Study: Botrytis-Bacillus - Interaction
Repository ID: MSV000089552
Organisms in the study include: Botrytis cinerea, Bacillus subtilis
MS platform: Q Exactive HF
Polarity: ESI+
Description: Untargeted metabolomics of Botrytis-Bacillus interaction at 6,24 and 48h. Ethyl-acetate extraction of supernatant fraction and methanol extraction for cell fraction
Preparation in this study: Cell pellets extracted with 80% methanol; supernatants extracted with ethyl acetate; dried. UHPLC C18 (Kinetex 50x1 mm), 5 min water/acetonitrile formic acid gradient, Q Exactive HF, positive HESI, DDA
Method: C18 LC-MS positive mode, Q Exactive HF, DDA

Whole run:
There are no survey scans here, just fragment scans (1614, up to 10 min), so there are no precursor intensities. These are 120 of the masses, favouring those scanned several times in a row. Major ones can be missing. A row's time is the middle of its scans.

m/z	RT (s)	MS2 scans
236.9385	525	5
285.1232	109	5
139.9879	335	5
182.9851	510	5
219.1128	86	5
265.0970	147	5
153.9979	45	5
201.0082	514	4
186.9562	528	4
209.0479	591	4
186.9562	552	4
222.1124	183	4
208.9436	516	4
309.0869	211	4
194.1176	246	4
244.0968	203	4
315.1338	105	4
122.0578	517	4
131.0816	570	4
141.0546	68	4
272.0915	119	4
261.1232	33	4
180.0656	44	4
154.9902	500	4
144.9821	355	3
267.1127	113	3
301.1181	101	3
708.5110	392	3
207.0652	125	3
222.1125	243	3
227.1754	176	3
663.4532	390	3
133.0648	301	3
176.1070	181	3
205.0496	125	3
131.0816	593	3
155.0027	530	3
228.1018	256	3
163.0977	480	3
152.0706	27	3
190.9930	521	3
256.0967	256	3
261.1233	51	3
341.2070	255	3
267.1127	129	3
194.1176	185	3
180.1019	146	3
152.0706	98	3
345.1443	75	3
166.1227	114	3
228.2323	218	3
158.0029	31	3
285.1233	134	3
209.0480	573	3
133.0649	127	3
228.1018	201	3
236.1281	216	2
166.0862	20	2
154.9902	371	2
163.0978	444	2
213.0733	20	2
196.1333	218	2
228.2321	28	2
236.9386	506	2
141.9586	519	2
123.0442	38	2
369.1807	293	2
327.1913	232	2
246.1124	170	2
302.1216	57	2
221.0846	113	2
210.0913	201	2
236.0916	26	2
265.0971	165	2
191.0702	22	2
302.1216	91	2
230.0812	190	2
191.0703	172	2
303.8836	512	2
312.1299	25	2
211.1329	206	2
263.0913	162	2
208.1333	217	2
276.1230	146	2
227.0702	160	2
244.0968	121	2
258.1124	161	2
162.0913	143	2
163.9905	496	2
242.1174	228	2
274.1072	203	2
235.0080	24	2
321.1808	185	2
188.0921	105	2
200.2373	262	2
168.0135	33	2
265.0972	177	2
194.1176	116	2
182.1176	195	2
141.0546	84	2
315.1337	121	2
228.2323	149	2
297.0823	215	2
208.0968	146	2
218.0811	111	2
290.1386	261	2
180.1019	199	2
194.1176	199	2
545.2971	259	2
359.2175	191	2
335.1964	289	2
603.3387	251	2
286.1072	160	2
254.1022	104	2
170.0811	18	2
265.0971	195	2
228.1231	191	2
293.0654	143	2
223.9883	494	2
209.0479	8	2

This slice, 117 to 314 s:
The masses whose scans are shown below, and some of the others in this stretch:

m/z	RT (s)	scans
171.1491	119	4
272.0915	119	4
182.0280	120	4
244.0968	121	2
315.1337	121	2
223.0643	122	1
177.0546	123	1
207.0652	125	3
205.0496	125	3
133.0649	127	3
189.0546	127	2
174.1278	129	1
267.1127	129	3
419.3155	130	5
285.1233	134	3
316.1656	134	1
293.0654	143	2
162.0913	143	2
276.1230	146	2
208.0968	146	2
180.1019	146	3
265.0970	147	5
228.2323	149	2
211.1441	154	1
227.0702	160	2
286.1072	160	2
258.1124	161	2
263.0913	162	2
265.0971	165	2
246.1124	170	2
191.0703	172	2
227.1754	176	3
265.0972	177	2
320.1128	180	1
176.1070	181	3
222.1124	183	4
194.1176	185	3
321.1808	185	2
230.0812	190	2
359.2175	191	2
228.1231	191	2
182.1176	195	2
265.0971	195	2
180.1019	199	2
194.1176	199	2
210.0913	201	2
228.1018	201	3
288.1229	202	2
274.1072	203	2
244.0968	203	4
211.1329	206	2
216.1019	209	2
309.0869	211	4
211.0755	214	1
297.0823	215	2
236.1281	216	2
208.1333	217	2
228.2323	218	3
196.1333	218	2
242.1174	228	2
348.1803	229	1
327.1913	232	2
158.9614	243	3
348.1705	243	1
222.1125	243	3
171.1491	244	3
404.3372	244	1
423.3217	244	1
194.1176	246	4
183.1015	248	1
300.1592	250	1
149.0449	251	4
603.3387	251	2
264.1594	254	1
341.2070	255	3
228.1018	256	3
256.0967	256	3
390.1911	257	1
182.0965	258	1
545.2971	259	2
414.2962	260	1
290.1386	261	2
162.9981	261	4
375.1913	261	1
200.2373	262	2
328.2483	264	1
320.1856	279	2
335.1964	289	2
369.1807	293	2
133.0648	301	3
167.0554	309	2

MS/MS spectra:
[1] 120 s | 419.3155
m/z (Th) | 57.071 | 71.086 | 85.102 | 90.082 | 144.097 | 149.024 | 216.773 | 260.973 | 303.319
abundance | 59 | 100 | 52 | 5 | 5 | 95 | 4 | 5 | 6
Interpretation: Ion C26H43O4+, likely [M+H]+ of C26H42O4; structure open. (p = 0.97). Class: Benzene and substituted derivatives.
Assigned peaks: 57.071 C4H9+ | 71.086 C5H11+ | 85.102 C6H13+ | 149.024 C8H5O3+

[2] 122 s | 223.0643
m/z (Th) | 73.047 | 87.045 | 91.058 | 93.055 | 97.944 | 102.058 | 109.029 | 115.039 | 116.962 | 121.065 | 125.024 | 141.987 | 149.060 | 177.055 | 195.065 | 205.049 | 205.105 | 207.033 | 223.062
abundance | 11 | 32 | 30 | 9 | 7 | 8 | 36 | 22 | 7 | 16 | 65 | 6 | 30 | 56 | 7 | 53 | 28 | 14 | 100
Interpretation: By mass alone: 121.065 C8H9O+, 115.039 C5H7O3+, 93.055 C3H9O3+, 87.045 C4H7O2+. No confident formula. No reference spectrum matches.

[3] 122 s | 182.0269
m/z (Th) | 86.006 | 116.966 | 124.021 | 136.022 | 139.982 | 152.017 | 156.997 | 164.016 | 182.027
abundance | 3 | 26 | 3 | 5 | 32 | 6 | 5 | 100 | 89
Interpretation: Ion C8H8NO2S+, likely [M+H]+ of C8H7NO2S; structure open. (p = 0.89).
Ranked candidates for C8H7NO2S [M+H]+: OCc1ccc(-c2nccs2)o1 (in silico), p=0.21 | not listed, p=0.79
Assigned peaks: 136.022 C7H6NS+ | 152.017 C7H6NOS+ | 164.016 C8H6NOS+ | 182.027 precursor

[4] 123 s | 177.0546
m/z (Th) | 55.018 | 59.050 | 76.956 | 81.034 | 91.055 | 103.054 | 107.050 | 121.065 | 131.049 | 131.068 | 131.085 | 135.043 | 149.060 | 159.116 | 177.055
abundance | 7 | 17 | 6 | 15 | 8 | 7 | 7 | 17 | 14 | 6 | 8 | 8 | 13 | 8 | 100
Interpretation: The ion is C10H9O3+. (p = 0.99).
Assigned peaks: 55.018 C3H3O+ | 81.034 C5H5O+ | 91.055 C7H7+ | 103.054 C8H7+ | 107.050 C7H7O+ | 121.065 C8H9O+ | 131.049 C9H7O+ | 149.060 C9H9O2+ | 177.055 precursor

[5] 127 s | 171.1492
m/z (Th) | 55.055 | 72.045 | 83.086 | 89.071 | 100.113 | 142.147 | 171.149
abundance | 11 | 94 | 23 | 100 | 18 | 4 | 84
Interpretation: Ion C9H19N2O+, likely [M+H]+ of C9H18N2O; structure open. (p = 0.89).
Ranked candidates for C9H18N2O [M+H]+: 3-Cyclohexyl-1,1-dimethylurea, CN(C)C(=O)NC1CCCCC1, p=0.28 | not listed, p=0.72
Assigned peaks: 55.055 C4H7+ | 72.045 C3H6NO+ | 83.086 C6H11+ | 89.071 C3H9N2O+ | 100.113 C6H14N+ | 171.149 precursor

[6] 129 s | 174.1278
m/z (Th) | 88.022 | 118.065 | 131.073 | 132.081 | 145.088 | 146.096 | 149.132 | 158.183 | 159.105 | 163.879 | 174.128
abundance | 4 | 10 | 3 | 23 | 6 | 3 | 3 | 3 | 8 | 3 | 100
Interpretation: [M+H]+ of C12H15N; best candidate, uncertain: 2,2,4-Trimethyl-1,2-dihydroquinoline, CC1=CC(C)(C)Nc2ccccc21. (p = 0.65). Class: Quinolines and derivatives.
Ranked candidates for C12H15N [M+H]+: 2,2,4-Trimethyl-1,2-dihydroquinoline, CC1=CC(C)(C)Nc2ccccc21, p=0.65 | not listed, p=0.35
Assigned peaks: 118.065 C8H8N+ | 131.073 C9H9N+• | 132.081 C9H10N+ | 145.088 C10H11N+• | 146.096 C10H12N+ | 159.105 C11H13N+• | 174.128 precursor

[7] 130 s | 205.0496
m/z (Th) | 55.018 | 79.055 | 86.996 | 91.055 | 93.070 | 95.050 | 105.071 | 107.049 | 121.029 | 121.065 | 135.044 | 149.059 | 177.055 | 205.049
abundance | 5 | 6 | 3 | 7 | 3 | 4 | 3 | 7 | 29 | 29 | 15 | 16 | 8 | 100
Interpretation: Ion C11H9O4+, likely [M+H]+ of C11H8O4; structure open. (p = 0.76).
Ranked candidates for C11H8O4 [M+H]+: 3-hydroxy-2-(4-hydroxyphenyl)pyran-4-one, O=c1ccoc(-c2ccc(O)cc2)c1O, p=0.09 | 6-[(E)-2-(furan-2-yl)ethenyl]-4-hydroxypyran-2-one, O=c1cc(O)cc(C=Cc2ccco2)o1, p=0.05 | not listed, p=0.86
Assigned peaks: 55.018 C3H3O+ | 91.055 C7H7+ | 105.071 C8H9+ | 107.049 C7H7O+ | 121.029 C7H5O2+ | 121.065 C8H9O+ | 135.044 C8H7O2+ | 149.059 C9H9O2+ | 177.055 C10H9O3+ | 205.049 precursor

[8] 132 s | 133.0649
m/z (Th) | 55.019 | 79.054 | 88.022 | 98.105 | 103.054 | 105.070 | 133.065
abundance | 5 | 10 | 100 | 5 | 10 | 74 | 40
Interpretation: The ion is C9H9O+.

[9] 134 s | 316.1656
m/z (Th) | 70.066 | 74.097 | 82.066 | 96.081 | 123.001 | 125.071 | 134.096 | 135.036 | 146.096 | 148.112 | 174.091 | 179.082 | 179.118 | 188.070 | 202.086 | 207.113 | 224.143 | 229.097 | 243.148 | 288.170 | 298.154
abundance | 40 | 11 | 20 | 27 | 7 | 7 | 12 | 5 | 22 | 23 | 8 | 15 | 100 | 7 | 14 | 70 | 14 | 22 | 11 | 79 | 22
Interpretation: Ion C17H22N3O3+, likely [M+H]+ of C17H21N3O3; structure open. (p = 0.76).
Assigned peaks: 70.066 C4H8N+ | 74.097 C4H12N+ | 82.066 C5H8N+ | 96.081 C6H10N+ | 125.071 C6H9N2O+ | 134.096 C9H12N+ | 146.096 C10H12N+ | 148.112 C10H14N+ | 174.091 C11H12NO+ | 179.082 C9H11N2O2+ | 179.118 C10H15N2O+ | 188.070 C11H10NO2+ | 202.086 C12H12NO2+ | 207.113 C11H15N2O2+ | 224.143 C16H18N+ | 229.097 C13H13N2O2+ | 288.170 C16H22N3O2+

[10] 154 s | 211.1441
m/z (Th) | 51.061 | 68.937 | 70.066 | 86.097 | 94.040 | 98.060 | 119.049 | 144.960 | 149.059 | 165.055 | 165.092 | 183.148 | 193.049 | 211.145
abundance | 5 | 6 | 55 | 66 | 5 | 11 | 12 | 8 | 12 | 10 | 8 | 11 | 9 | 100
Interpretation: Ion C11H19N2O2+, likely [M+H]+ of C11H18N2O2; structure open. (p = 0.82). Class: Carboxylic acids and derivatives.
Ranked candidates: Cyclo(proline-leucine), CC(C)CC1NC(=O)C2CCCN2C1=O as [M+H]+, p=0.10 | Pro-ile, CCC(C)C(NC(=O)C1CCCN1)C(=O)O as [M+H-H2O]+, p=0.05 | not listed, p=0.85
Assigned peaks: 70.066 C4H8N+ | 86.097 C5H12N+ | 98.060 C5H8NO+ | 119.049 C8H7O+ | 165.092 C10H13O2+ | 211.145 precursor

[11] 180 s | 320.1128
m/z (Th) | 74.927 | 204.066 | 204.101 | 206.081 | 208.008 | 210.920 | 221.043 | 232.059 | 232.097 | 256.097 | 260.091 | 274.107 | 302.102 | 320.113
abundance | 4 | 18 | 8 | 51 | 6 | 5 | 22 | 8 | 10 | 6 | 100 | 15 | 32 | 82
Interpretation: Ion C16H18NO6+, likely [M+H]+ of C16H17NO6; structure open. (p = 0.98).
Assigned peaks: 204.066 C11H10NO3+ | 206.081 C11H12NO3+ | 232.097 C13H14NO3+ | 256.097 C15H14NO3+ | 274.107 C15H16NO4+ | 302.102 C16H16NO5+ | 320.113 precursor

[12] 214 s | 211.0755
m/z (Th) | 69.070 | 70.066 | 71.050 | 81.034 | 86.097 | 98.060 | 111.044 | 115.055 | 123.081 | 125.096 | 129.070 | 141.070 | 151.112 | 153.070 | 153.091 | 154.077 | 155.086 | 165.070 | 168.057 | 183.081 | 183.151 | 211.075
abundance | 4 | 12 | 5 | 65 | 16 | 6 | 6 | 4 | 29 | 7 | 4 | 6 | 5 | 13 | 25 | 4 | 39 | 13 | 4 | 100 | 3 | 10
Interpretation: Precursor loses CO to 183.081, CH2O2 to 165.070. By mass alone: 165.070 C13H9+, 155.086 C12H11+, 141.070 C11H9+, 86.097 C5H12N+, 70.066 C4H8N+. Possible markers: 86.097 (leucine or isoleucine immonium). No confident formula. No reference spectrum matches.

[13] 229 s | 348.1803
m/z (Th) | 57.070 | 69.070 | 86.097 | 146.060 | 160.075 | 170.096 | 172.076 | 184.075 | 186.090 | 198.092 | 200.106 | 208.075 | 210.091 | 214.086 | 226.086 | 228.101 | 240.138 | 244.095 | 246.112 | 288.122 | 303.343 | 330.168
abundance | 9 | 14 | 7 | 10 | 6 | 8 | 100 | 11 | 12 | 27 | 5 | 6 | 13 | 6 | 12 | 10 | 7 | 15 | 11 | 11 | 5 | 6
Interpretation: The ion is C19H26NO5+. This scan alone may not settle the call. (p = 0.96).
Assigned peaks: 57.070 C4H9+ | 69.070 C5H9+ | 86.097 C5H12N+ | 146.060 C9H8NO+ | 160.075 C10H10NO+ | 170.096 C12H12N+ | 172.076 C11H10NO+ | 184.075 C12H10NO+ | 198.092 C13H12NO+ | 200.106 C13H14NO+ | 214.086 C13H12NO2+ | 246.112 C14H16NO3+

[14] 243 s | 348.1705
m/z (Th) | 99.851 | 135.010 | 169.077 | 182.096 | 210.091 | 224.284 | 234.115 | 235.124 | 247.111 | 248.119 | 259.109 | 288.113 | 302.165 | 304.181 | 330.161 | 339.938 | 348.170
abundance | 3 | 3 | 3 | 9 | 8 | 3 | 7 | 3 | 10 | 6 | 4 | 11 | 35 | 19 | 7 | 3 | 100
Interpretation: Ion C21H22N3O2+, likely [M+H]+ of C21H21N3O2; structure open. (p = 0.87).
Ranked candidates for C21H21N3O2 [M+H]+: CC(C)C(Nc1cnc(-c2ccccc2)c(-c2ccccc2)n1)C(=O)O (in silico), p=0.16 | not listed, p=0.84
Assigned peaks: 169.077 C11H9N2+ | 210.091 C14H12NO+ | 234.115 C16H14N2+• | 235.124 C16H15N2+ | 248.119 C16H14N3+ | 288.113 C18H14N3O+ | 302.165 C20H20N3+ | 304.181 C20H22N3+ | 330.161 C21H20N3O+ | 348.170 precursor

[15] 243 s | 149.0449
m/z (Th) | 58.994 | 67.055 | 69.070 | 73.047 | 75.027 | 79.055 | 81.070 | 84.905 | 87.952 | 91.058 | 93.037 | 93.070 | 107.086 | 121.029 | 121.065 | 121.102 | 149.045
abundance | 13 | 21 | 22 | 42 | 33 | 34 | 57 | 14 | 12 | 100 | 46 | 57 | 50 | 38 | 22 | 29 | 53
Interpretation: By mass alone: 79.055 C6H7+. No confident formula. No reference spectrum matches.

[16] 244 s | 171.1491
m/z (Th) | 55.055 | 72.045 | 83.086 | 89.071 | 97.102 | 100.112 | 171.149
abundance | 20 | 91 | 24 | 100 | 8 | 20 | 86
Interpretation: Ion C9H19N2O+, likely [M+H]+ of C9H18N2O; structure open. (p = 0.89).
Ranked candidates for C9H18N2O [M+H]+: 3-Cyclohexyl-1,1-dimethylurea, CN(C)C(=O)NC1CCCCC1, p=0.28 | not listed, p=0.72
Assigned peaks: 55.055 C4H7+ | 72.045 C3H6NO+ | 83.086 C6H11+ | 89.071 C3H9N2O+ | 97.102 C7H13+ | 100.112 C6H14N+ | 171.149 precursor

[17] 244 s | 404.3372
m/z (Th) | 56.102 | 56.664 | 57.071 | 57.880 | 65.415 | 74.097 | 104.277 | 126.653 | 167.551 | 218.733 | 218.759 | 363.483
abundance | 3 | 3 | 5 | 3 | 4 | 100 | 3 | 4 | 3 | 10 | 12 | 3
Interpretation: Ion formula probably C22H46NO5+. (p = 0.68).
Assigned peaks: 57.071 C4H9+ | 74.097 C4H12N+

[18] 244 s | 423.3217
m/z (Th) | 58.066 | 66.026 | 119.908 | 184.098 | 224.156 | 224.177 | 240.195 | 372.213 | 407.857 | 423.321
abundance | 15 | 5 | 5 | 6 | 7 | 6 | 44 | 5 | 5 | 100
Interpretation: Ion C24H43N2O4+, likely [M+H]+ of C24H42N2O4; structure open. This scan alone may not settle the call. (p = 0.83).
Ranked candidates for C24H42N2O4 [M+H]+: CC1(C)CC2(CC(C)(C)N1)OC1(CCCCCCCCCCC1)N(CC(=O)O)C2=O (in silico), p=0.12 | not listed, p=0.88
Assigned peaks: 58.066 C3H8N+ | 184.098 C9H14NO3+ | 224.156 C17H20+• | 240.195 C14H26NO2+ | 423.321 precursor

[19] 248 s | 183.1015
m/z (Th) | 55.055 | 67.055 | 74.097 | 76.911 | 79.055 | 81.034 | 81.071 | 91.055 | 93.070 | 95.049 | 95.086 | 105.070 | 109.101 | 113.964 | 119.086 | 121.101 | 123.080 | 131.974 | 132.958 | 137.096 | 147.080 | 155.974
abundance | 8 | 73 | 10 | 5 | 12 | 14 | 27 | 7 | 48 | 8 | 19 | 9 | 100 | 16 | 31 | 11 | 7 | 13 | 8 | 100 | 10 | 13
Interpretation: Ion C10H15O3+, likely [M+H]+ of C10H14O3; structure open. (p = 0.89).
Assigned peaks: 55.055 C4H7+ | 67.055 C5H7+ | 79.055 C6H7+ | 81.034 C5H5O+ | 81.071 C6H9+ | 91.055 C7H7+ | 93.070 C7H9+ | 95.049 C6H7O+ | 95.086 C7H11+ | 105.070 C8H9+ | 109.101 C8H13+ | 119.086 C9H11+ | 121.101 C9H13+ | 123.080 C8H11O+ | 137.096 C9H13O+ | 147.080 C10H11O+

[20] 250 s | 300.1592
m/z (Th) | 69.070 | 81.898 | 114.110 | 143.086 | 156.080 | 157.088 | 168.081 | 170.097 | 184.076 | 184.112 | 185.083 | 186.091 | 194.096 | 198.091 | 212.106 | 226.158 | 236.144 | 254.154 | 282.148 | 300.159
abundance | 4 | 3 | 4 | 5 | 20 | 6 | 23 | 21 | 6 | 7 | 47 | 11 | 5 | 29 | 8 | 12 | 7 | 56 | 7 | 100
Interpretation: Ion C18H22NO3+, likely [M+H]+ of C18H21NO3; structure open. (p = 0.86). Class: Carboxylic acids and derivatives.
Assigned peaks: 69.070 C5H9+ | 143.086 C11H11+ | 156.080 C11H10N+ | 157.088 C11H11N+• | 168.081 C12H10N+ | 170.097 C12H12N+ | 184.076 C12H10NO+ | 184.112 C13H14N+ | 185.083 C12H11NO+• | 186.091 C12H12NO+ | 198.091 C13H12NO+ | 236.144 C17H18N+ | 254.154 C17H20NO+ | 300.159 precursor

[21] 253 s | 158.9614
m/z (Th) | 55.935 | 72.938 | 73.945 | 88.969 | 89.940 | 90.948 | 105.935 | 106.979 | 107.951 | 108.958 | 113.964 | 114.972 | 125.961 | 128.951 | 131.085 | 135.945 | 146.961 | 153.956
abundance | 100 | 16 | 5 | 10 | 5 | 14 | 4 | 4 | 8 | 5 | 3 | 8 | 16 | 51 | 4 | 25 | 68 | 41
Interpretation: Likely salt cluster ion. (p = 0.80)

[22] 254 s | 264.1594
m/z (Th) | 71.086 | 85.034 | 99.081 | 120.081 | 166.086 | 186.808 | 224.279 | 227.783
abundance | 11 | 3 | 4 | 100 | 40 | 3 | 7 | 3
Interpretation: Ion C15H22NO3+, likely [M+H]+ of C15H21NO3; structure open. (p = 0.97). Class: Carboxylic acids and derivatives.
Ranked candidates for C15H21NO3 [M+H]+: Phe-C6:0, CCCCCC(=O)NC(Cc1ccccc1)C(=O)O, p=0.10 | 2-(4-methylpentanoylamino)-3-phenylpropanoic acid, CC(C)CCC(=O)NC(Cc1ccccc1)C(=O)O, p=0.07 | not listed, p=0.83
Assigned peaks: 71.086 C5H11+ | 99.081 C6H11O+ | 120.081 C8H10N+ | 166.086 C9H12NO2+

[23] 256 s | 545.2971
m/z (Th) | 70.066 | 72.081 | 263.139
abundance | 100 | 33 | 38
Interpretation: Ion formula probably C28H41N4O7+. (p = 0.86).
Assigned peaks: 70.066 C4H8N+ | 72.081 C4H10N+ | 263.139 C14H19N2O3+

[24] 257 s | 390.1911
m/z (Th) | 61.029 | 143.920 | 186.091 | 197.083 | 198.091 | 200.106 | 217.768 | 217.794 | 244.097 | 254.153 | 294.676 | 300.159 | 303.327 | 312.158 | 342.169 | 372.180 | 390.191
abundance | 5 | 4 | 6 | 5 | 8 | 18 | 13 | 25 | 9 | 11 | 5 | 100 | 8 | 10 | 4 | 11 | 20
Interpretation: Ion C21H28NO6+, likely [M+H]+ of C21H27NO6; structure open. (p = 0.75).
Assigned peaks: 61.029 C2H5O2+ | 186.091 C12H12NO+ | 198.091 C13H12NO+ | 244.097 C14H14NO3+ | 300.159 C18H22NO3+ | 372.180 C21H26NO5+ | 390.191 precursor

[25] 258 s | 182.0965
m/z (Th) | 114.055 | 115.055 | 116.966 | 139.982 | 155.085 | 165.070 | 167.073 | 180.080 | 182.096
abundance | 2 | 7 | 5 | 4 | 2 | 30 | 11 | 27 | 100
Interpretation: Ion C13H12N+, likely [M+H]+ of C13H11N; structure open. (p = 0.81).
Ranked candidates for C13H11N [M+H]+: 9,10-Dihydroacridine, c1ccc2c(c1)Cc1ccccc1N2, p=0.04 | 2-Aminofluorene, Nc1ccc2c(c1)Cc1ccccc1-2, p=0.04 | 5,6-dihydrophenanthridine, c1ccc2c(c1)CNc1ccccc1-2, p=0.04 | not listed, p=0.88
Assigned peaks: 115.055 C9H7+ | 155.085 C12H11+ | 165.070 C13H9+ | 167.073 C12H9N+• | 182.096 precursor

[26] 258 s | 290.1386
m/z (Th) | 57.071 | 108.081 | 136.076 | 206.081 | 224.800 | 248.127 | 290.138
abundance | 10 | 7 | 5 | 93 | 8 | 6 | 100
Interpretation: Ion C16H20NO4+, likely [M+H]+ of C16H19NO4; structure open. (p = 0.90).
Assigned peaks: 57.071 C4H9+ | 108.081 C7H10N+ | 136.076 C8H10NO+ | 206.081 C11H12NO3+ | 290.138 precursor

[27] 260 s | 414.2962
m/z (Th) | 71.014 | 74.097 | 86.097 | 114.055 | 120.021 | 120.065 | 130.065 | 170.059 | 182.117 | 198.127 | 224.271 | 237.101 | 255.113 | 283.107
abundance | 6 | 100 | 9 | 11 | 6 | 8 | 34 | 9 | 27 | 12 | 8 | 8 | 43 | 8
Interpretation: By mass alone: 130.065 C9H8N+, 114.055 C5H8NO2+, 86.097 C5H12N+, 74.097 C4H12N+. Possible markers: 130.065 (indole methylene). No confident formula. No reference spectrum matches.

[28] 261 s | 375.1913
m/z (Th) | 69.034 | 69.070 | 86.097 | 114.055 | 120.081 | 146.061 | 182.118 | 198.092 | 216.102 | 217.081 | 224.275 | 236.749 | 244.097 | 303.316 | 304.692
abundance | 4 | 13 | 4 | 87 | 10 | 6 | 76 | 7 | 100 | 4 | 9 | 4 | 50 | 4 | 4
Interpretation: Ion C20H27N2O5+, likely [M+H]+ of C20H26N2O5; structure open. (p = 0.82). Class: Carboxylic acids and derivatives.
Assigned peaks: 69.034 C4H5O+ | 69.070 C5H9+ | 86.097 C5H12N+ | 114.055 C5H8NO2+ | 120.081 C8H10N+ | 146.061 C9H8NO+ | 182.118 C10H16NO2+ | 198.092 C13H12NO+ | 216.102 C13H14NO2+ | 244.097 C14H14NO3+

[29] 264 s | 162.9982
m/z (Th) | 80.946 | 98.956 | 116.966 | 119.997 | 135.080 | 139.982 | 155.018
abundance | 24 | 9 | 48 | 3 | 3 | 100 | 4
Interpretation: Likely inorganic or metal-containing ion. (p = 0.80)

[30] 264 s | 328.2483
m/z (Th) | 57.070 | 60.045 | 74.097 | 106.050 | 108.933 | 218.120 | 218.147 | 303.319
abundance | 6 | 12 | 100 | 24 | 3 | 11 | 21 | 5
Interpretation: Tentatively the lipid FA 15:1 amide of serine (C18H33NO4, [M+H]+). (p = 0.56).
Assigned peaks: 57.070 C4H9+ | 60.045 C2H6NO+ | 74.097 C4H12N+ | 106.050 C3H8NO3+

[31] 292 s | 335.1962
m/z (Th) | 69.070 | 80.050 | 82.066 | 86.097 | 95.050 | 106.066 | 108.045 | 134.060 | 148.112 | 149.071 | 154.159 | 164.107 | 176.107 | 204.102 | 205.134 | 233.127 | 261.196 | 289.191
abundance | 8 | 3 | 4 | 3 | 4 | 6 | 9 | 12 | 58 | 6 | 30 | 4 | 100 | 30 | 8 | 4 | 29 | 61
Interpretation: Ion C18H27N2O4+, likely [M+H]+ of C18H26N2O4; structure open. (p = 0.86). Class: Carboxylic acids and derivatives.
Assigned peaks: 69.070 C5H9+ | 95.050 C6H7O+ | 106.066 C7H8N+ | 108.045 C6H6NO+ | 134.060 C8H8NO+ | 148.112 C10H14N+ | 149.071 C8H9N2O+ | 154.159 C10H20N+ | 164.107 C10H14NO+ | 176.107 C11H14NO+ | 204.102 C12H14NO2+ | 205.134 C12H17N2O+ | 261.196 C16H25N2O+ | 289.191 C17H25N2O2+

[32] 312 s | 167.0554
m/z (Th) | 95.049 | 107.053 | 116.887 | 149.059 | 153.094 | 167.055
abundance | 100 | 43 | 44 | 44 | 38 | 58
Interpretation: Ion formula probably C5H11O6+. Possibly formed in the source.

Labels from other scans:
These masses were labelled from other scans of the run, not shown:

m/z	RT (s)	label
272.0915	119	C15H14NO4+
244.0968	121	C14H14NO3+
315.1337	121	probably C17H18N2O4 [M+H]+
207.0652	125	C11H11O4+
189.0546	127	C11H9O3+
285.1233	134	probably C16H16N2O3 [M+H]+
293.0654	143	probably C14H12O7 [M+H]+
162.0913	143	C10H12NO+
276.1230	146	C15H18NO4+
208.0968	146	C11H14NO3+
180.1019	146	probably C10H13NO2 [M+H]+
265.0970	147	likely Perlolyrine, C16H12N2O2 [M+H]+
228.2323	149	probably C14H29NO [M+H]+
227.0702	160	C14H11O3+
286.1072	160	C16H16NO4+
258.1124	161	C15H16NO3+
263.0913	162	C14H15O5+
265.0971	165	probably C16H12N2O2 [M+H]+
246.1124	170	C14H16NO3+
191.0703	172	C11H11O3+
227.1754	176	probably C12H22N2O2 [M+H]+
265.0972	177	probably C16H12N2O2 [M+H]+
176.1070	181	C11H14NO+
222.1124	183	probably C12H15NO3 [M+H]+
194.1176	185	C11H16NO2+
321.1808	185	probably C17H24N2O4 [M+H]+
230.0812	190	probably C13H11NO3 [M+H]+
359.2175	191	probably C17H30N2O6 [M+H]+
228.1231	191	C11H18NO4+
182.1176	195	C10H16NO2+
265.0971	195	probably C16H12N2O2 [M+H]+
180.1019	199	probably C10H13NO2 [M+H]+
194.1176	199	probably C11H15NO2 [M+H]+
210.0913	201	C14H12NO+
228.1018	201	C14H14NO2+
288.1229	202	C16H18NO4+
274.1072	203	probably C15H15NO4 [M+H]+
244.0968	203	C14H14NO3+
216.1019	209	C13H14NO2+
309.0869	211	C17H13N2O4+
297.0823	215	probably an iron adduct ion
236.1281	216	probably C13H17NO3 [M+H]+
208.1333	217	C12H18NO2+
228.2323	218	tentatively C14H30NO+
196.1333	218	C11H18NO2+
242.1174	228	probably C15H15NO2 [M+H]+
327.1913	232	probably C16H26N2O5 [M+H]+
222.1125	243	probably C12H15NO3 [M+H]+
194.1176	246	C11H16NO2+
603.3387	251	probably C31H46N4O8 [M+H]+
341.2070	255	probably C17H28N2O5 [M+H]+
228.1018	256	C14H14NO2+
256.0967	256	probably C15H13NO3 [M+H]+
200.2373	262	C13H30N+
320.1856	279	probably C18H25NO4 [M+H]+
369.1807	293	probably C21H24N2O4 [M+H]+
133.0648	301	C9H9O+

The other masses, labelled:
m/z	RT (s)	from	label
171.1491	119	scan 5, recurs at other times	probably C9H18N2O [M+H]+ (perhaps background, or a peak's tail)
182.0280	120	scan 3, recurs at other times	probably C8H7NO2S [M+H]+ (perhaps background, or a peak's tail)
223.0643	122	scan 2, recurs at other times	no label (perhaps background, or a peak's tail)
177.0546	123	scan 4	C10H9O3+
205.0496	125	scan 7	probably C11H8O4 [M+H]+
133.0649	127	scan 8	probably C9H9O+
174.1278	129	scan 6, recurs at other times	tentatively 2,2,4-Trimethyl-1,2-dihydroquinoline, C12H15N [M+H]+, usually a lab contaminant (perhaps background, or a peak's tail)
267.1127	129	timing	probably [M+H-H2O]+ of the molecule that gives 285.1233 (C16H16N2O3)
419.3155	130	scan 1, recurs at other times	probably C26H42O4 [M+H]+ (perhaps background, or a peak's tail)
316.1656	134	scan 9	probably C17H21N3O3 [M+H]+
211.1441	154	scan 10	probably C11H18N2O2 [M+H]+
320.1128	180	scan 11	probably C16H17NO6 [M+H]+
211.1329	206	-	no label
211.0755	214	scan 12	no label
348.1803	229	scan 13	probably C19H26NO5+
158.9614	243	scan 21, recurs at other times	probably a salt cluster ion (perhaps background, or a peak's tail)
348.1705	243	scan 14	probably C21H21N3O2 [M+H]+
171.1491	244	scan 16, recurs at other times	probably C9H18N2O [M+H]+ (perhaps background, or a peak's tail)
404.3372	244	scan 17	tentatively C22H46NO5+
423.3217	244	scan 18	probably C24H42N2O4 [M+H]+
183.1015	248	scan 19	probably C10H14O3 [M+H]+
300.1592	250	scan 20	probably C18H21NO3 [M+H]+
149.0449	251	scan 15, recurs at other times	no label (perhaps background, or a peak's tail)
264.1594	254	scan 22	probably C15H21NO3 [M+H]+
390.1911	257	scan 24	probably C21H27NO6 [M+H]+
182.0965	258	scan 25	probably C13H11N [M+H]+
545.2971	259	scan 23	tentatively C28H41N4O7+
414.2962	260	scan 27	no label
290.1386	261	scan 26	probably C16H19NO4 [M+H]+
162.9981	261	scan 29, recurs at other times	probably an inorganic or metal-containing ion (perhaps background, or a peak's tail)
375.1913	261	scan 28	probably C20H26N2O5 [M+H]+
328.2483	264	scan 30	tentatively FA 15:1 amide of serine, C18H33NO4 [M+H]+
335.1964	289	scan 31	probably C18H26N2O4 [M+H]+
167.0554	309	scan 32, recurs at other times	tentatively C5H11O6+ (perhaps background, or a peak's tail)

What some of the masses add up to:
- At 134 s, 2 masses probably come from one molecule, C16H16N2O3: 285.1233 [M+H]+ and 267.1127 [M+H-H2O]+.